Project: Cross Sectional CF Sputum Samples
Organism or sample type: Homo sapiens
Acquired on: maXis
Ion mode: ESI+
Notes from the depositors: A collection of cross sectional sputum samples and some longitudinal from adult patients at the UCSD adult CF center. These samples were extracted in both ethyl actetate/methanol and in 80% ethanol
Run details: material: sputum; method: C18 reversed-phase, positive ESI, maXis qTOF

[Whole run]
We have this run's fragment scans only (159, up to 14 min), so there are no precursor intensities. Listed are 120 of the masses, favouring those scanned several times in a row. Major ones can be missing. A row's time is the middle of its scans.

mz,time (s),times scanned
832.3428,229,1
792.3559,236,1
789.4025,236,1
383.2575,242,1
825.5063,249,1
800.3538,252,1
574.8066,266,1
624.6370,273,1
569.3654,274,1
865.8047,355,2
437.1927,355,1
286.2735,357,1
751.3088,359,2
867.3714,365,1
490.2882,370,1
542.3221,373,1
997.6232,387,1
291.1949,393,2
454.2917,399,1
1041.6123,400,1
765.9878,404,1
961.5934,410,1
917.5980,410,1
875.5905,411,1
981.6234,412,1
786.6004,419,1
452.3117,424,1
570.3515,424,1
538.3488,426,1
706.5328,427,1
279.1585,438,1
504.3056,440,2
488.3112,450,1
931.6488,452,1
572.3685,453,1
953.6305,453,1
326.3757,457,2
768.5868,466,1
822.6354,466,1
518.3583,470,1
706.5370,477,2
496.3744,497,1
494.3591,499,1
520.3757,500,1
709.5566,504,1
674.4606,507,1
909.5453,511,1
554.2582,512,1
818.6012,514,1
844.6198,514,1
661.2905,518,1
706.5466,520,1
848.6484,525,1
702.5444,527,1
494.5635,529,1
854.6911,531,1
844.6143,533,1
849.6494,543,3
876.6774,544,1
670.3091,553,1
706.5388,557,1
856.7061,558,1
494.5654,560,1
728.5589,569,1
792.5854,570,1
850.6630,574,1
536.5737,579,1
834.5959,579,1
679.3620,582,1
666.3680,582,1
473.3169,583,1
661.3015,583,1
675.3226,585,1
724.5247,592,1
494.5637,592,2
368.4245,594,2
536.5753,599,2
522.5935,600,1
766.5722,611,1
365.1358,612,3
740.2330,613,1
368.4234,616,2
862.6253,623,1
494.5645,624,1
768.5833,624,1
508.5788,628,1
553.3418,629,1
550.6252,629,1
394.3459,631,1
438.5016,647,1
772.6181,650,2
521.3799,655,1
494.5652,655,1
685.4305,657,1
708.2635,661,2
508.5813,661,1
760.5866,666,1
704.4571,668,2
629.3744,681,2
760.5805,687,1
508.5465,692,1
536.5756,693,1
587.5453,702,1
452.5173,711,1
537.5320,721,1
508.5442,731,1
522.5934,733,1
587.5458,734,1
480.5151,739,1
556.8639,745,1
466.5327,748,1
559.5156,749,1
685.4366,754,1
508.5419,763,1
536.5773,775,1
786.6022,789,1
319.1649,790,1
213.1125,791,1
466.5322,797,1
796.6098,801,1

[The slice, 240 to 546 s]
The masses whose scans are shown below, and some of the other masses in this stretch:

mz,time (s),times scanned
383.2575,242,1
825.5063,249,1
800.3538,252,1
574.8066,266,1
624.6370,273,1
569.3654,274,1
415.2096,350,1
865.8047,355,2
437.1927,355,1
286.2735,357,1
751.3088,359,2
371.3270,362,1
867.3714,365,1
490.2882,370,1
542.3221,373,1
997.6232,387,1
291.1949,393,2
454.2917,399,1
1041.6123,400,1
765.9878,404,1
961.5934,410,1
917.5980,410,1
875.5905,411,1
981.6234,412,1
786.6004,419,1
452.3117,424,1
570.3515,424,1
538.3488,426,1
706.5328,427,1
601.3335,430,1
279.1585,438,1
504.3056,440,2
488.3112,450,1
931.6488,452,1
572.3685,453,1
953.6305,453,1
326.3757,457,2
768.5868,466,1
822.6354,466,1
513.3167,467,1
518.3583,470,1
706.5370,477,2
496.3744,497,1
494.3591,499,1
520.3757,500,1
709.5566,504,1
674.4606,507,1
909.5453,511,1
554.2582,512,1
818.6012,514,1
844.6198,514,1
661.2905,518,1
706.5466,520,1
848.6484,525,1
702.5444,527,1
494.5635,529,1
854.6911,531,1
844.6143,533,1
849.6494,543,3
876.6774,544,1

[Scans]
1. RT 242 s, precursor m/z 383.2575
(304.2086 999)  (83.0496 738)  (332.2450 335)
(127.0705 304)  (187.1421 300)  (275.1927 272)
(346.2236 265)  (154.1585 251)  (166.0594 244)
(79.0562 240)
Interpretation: Small ions: 154.1585 C10H20N+, 83.0496 C5H7O+.

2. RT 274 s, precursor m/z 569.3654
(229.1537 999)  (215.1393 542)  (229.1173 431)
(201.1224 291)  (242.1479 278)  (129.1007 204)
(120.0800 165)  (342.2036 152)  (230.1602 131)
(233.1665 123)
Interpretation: Best ion formula, uncertain: C27H49N6O7+. A better scan would help confirm this.
Fragment ions: 242.1479: C9H18N6O2+•; 230.1602: C9H20N5O2+; 229.1537: C11H21N2O3+; 229.1173: C10H17N2O4+; 215.1393: C10H19N2O3+; 201.1224: C9H17N2O3+; 120.0800: C8H10N+

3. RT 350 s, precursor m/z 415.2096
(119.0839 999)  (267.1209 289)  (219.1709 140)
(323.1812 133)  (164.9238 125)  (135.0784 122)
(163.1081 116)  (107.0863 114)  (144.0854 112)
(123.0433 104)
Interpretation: Best ion formula, uncertain: C24H31O6+. A better scan would help confirm this. Some main peaks are unassigned, so the spectrum may be mixed.

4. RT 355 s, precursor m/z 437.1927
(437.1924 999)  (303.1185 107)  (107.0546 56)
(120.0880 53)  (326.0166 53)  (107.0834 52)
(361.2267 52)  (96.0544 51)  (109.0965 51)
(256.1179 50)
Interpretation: Best ion formula, uncertain: C24H30NaO6+. A better scan would help confirm this.

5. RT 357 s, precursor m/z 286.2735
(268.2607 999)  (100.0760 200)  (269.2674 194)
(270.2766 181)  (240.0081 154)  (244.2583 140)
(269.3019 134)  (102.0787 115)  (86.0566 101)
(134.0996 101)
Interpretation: C17H36NO2+; most likely C17H35NO2 as [M+H]+. No structure assigned.

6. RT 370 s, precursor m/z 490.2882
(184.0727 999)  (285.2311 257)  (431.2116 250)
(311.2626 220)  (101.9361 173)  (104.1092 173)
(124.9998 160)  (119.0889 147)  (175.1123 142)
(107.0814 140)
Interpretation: Best ion formula, uncertain: C22H46NNaO7P+.

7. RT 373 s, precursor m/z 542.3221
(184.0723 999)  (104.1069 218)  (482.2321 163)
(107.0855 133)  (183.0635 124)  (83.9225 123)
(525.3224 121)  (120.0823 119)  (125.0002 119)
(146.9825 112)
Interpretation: Probably LPC 20:5, C28H48NO7P, as [M+H]+.
Fragment ions: 525.3224: C28H48NO6P+•; 125.0002: C2H6O4P+; 107.0855: C8H11+; 104.1069: C5H14NO+

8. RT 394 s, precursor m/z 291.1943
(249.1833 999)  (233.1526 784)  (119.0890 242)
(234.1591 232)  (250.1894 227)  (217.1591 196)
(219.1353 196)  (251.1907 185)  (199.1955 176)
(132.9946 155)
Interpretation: Best ion formula, uncertain: C18H27O3+. Some main peaks are unassigned, so the spectrum may be mixed.

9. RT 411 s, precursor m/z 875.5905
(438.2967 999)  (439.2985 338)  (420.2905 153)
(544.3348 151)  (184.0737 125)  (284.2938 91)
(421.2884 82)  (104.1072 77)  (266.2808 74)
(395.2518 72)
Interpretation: A weak lead: LPE O-16:1, C21H44NO6P, [2M+H]+. Another ion of the same compound would help confirm this.
Fragment ions: 438.2967: C21H45NO6P+; 420.2905: C28H38NO2+; 284.2938: C18H38NO+; 104.1072: C5H14NO+

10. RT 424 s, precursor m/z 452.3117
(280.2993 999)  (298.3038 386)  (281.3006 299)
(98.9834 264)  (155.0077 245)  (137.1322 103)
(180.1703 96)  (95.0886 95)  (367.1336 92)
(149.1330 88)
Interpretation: Best ion formula, uncertain: C22H47NO6P+.
Fragment ions: 280.2993: C19H38N+ (C3H9O6P lost); 149.1330: C11H17+; 137.1322: C10H17+; 98.9834: H4O4P+

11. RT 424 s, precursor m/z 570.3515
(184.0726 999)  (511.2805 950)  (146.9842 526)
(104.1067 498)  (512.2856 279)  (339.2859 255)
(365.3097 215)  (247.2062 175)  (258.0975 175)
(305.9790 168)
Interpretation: Best ion formula, uncertain: C28H54NNaO7P+.
Fragment ions: 511.2805: C25H45NaO7P+ (C3H9N lost); 365.3097: C26H39N+•; 339.2859: C19H40NaO3+; 247.2062: C17H27O+; 146.9842: C4H4O4P+; 104.1067: C5H14NO+

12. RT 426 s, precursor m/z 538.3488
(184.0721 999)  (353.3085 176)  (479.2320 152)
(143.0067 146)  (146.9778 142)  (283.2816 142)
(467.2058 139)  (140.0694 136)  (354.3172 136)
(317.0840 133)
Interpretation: Best ion formula, uncertain: C26H53NO8P+.

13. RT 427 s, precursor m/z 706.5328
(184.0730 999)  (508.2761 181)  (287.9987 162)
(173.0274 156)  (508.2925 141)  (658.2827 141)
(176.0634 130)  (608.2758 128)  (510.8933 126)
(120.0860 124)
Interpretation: Best ion formula, uncertain: C38H77NO8P+. A better scan would help confirm this.

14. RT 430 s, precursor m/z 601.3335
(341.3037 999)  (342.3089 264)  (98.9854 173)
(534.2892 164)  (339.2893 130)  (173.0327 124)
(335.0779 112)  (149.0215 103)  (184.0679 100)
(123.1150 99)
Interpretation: A weak lead: LPI 18:0, C27H53O12P, [M+H]+. A better scan would help confirm this.
Fragment ions: 341.3037: C21H41O3+; 339.2893: C21H39O3+

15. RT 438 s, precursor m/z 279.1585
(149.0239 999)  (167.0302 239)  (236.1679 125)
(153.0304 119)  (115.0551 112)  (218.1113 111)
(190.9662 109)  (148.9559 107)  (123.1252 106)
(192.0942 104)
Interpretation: C16H23O4+; most likely C16H22O4 as [M+H]+. No structure assigned. Likely class: Benzene and substituted derivatives.
Fragment ions: 192.0942: C15H12+•; 149.0239: C8H5O3+ (C8H18O lost); 115.0551: C9H7+ (C7H16O4 lost)

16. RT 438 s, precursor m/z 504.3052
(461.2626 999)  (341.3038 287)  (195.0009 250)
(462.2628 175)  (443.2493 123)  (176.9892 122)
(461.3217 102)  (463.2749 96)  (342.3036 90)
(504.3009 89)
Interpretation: A weak lead: LPE 18:0, C23H48NO7P, [M+Na]+. A better scan would help confirm this.
Fragment ions: 504.3009: precursor; 461.2626: C21H43NaO7P+ (C2H5N lost); 341.3038: C21H41O3+ (C2H7NNaO4P lost)

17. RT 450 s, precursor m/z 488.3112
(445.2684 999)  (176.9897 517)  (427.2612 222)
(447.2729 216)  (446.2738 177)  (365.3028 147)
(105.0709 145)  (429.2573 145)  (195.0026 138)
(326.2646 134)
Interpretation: A weak lead: LPE O-18:1, C23H48NO6P, [M+Na]+.
Fragment ions: 445.2684: C21H43NaO6P+ (C2H5N lost); 427.2612: C21H41NaO5P+ (C2H7NO lost); 365.3028: C21H42NaO3+ (C2H6NO3P lost); 326.2646: C17H37NNaO3+ (C6H11O3P lost); 195.0026: C3H9NaO6P+; 105.0709: C8H9+

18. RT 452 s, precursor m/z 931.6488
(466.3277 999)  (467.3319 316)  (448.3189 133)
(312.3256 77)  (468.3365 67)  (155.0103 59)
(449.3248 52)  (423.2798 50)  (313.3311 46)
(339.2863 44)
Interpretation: Elutes with scan 17, and the two masses fit one molecule, C23H48NO6P, as [M+Na]+ there and [2M+H]+ here. The ion is then C46H97N2O12P2+.
Fragment ions: 466.3277: C23H49NO6P+; 312.3256: C20H42NO+; 155.0103: C3H8O5P+

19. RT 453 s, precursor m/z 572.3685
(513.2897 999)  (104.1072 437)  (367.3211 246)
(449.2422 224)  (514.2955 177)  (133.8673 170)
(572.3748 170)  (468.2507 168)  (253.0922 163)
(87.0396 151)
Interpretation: Ion formula C28H56NNaO7P+; adduct and structure open. Some main peaks are unassigned, so the spectrum may be mixed.

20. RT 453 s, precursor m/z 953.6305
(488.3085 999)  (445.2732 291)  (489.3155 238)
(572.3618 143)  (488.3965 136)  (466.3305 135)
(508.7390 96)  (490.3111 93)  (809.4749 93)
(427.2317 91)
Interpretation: Appears at about the same time as scan 17, and the two masses fit one molecule, C23H48NO6P, as [M+Na]+ there and [2M+Na]+ here. A weak lead: LPE O-18:1, C23H48NO6P, [2M+Na]+. Another ion of the same compound would help confirm this.
Fragment ions: 809.4749: C38H76NaO12P2+ (C8H20N2 lost)

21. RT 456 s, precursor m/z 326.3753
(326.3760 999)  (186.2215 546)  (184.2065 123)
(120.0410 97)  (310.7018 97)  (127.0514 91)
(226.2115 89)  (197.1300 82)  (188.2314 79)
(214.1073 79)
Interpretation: Best ion formula, uncertain: C22H48N+. A better scan would help confirm this.

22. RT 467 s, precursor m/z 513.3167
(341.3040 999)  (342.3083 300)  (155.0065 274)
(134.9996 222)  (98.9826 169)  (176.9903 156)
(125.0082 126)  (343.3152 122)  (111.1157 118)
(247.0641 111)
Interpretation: A weak lead: LPG 18:0, C24H49O9P, [M+H]+.
Fragment ions: 341.3040: C21H41O3+ (C3H9O6P lost); 111.1157: C8H15+

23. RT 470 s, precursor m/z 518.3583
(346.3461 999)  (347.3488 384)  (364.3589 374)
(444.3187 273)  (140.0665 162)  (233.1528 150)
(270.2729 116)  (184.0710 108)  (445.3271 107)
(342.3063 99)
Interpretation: A weak lead: LPE O-22:3, C27H52NO6P, [M+H]+. A better scan would help confirm this.
Fragment ions: 364.3589: C24H46NO+ (C3H7O5P lost); 346.3461: C24H44N+ (C3H9O6P lost); 233.1528: C15H21O2+

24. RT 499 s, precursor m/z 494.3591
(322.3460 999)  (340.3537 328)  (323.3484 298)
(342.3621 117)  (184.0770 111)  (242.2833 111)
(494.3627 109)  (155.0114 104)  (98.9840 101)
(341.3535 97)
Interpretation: A weak lead: LPE O-20:1, C25H52NO6P, [M+H]+.
Fragment ions: 494.3627: precursor; 322.3460: C22H44N+ (C3H9O6P lost); 242.2833: C16H36N+; 155.0114: C3H8O5P+; 98.9840: H4O4P+

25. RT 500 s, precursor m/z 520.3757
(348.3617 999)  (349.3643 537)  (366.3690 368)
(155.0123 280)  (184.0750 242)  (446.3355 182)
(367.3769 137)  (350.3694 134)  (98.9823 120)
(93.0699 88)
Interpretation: Best ion formula, uncertain: C27H55NO6P+.

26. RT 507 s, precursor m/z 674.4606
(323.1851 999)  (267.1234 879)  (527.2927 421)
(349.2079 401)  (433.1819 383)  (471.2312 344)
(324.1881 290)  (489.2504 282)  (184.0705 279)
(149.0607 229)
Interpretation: Ion formula C39H64NO8+; adduct and structure open. A better scan would help confirm this.

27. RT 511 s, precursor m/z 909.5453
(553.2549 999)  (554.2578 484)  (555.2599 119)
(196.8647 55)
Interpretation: Best ion formula, uncertain: C47H83NaO13P+. A better scan would help confirm this.

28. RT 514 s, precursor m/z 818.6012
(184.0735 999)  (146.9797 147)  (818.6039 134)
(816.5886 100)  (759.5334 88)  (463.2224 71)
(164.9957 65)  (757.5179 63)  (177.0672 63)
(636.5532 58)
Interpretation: Probably PC O-40:7, C48H84NO7P, as [M+H]+.
Fragment ions: 818.6039: precursor; 759.5334: C45H76O7P+ (C3H9N lost); 463.2224: C25H36O6P+; 177.0672: C7H14O3P+; 164.9957: C4H6O5P+

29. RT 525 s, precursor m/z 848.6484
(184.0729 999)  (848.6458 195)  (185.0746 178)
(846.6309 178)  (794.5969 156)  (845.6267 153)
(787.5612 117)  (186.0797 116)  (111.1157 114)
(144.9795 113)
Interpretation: A weak lead: PC O-42:6, C50H90NO7P, [M+H]+. A better scan would help confirm this.
Fragment ions: 848.6458: precursor; 794.5969: C50H83O5P+•; 111.1157: C8H15+

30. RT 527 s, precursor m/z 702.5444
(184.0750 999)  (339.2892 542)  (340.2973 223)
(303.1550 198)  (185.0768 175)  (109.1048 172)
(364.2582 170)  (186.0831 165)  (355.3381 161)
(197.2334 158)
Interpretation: Best ion formula, uncertain: C39H77NO7P+.

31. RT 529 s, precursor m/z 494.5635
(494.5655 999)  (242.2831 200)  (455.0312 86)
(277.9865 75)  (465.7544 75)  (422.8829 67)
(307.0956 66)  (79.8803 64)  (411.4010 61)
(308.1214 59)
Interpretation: Best ion formula, uncertain: C34H72N+. A better scan would help confirm this.

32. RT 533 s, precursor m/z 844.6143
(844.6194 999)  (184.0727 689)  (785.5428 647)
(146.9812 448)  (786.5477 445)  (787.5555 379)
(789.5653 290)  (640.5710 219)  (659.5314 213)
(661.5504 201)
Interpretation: Best ion formula, uncertain: C48H88NNaO7P+. Another ion of the same compound would help confirm this.
Fragment ions: 844.6194: precursor; 789.5653: C44H81NNaO7P+•; 787.5555: C45H81NaO7P+ (C3H7N lost); 786.5477: C45H80NaO7P+•; 785.5428: C45H79NaO7P+ (C3H9N lost); 146.9812: C2H5NaO4P+

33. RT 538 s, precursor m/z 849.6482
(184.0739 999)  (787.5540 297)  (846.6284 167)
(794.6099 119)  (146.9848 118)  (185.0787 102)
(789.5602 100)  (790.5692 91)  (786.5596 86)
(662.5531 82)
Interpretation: Probably SM 44:6;O3, C49H89N2O7P, as [M+H]+.
Fragment ions: 794.6099: C46H85NO7P+ (C3H5N lost); 790.5692: C46H81NO7P+ (C3H9N lost); 146.9848: C4H4O4P+

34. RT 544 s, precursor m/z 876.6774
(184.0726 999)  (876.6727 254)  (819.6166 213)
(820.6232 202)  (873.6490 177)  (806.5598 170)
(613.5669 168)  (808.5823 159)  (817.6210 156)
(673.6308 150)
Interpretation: Best ion formula, uncertain: C52H95NO7P+. A better scan would help confirm this.

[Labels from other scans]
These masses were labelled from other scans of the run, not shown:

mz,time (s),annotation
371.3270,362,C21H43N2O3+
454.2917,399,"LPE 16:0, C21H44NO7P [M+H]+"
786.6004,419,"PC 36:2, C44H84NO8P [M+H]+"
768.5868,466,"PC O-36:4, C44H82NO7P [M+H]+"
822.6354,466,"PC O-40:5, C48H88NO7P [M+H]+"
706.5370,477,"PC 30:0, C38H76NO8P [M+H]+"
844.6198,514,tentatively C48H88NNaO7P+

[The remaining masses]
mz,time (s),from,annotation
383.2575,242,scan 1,unassigned
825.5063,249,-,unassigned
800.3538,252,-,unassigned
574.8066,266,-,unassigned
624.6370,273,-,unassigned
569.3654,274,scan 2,tentatively C27H49N6O7+
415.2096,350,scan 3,tentatively C24H31O6+ (the spectrum may be mixed)
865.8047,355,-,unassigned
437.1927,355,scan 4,tentatively C24H30NaO6+
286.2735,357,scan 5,probably C17H35NO2 [M+H]+
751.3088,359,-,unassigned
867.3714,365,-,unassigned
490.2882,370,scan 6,tentatively C22H46NNaO7P+
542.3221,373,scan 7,"likely LPC 20:5, C28H48NO7P [M+H]+"
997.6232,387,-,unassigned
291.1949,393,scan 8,tentatively C18H27O3+ (the spectrum may be mixed)
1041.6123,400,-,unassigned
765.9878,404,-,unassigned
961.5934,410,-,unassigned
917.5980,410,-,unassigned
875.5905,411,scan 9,"tentatively LPE O-16:1, C21H44NO6P [2M+H]+"
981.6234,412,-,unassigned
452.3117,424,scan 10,tentatively C22H47NO6P+
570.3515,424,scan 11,tentatively C28H54NNaO7P+
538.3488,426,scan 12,tentatively C26H53NO8P+
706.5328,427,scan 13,tentatively C38H77NO8P+
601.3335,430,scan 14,"tentatively LPI 18:0, C27H53O12P [M+H]+"
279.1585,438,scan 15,probably C16H22O4 [M+H]+
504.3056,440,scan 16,"tentatively LPE 18:0, C23H48NO7P [M+Na]+"
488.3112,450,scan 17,"tentatively LPE O-18:1, C23H48NO6P [M+Na]+"
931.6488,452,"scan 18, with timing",probably [2M+H]+ of the molecule that gives 488.3112 (tentatively LPE O-18:1)
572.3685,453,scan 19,probably C28H56NNaO7P+ (the spectrum may be mixed)
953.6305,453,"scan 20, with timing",probably [2M+Na]+ of the molecule that gives 488.3112 (tentatively LPE O-18:1)
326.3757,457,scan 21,tentatively C22H48N+
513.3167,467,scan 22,"tentatively LPG 18:0, C24H49O9P [M+H]+"
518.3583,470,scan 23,"tentatively LPE O-22:3, C27H52NO6P [M+H]+"
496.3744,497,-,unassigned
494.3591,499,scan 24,"tentatively LPE O-20:1, C25H52NO6P [M+H]+"
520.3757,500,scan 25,tentatively C27H55NO6P+
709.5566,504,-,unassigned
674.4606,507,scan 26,probably C39H64NO8+
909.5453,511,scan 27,tentatively C47H83NaO13P+
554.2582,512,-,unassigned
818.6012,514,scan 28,"likely PC O-40:7, C48H84NO7P [M+H]+"
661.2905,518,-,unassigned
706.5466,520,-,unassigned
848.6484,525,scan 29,"tentatively PC O-42:6, C50H90NO7P [M+H]+"
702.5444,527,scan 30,tentatively C39H77NO7P+
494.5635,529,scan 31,tentatively C34H72N+
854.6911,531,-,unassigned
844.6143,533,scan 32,tentatively C48H88NNaO7P+
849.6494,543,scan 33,"likely SM 44:6;O3, C49H89N2O7P [M+H]+"
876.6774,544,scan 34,tentatively C52H95NO7P+

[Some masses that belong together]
- At 450 s, 3 masses probably come from one molecule, tentatively LPE O-18:1 (C23H48NO6P): 488.3112 [M+Na]+, 931.6488 [2M+H]+ and 953.6305 [2M+Na]+.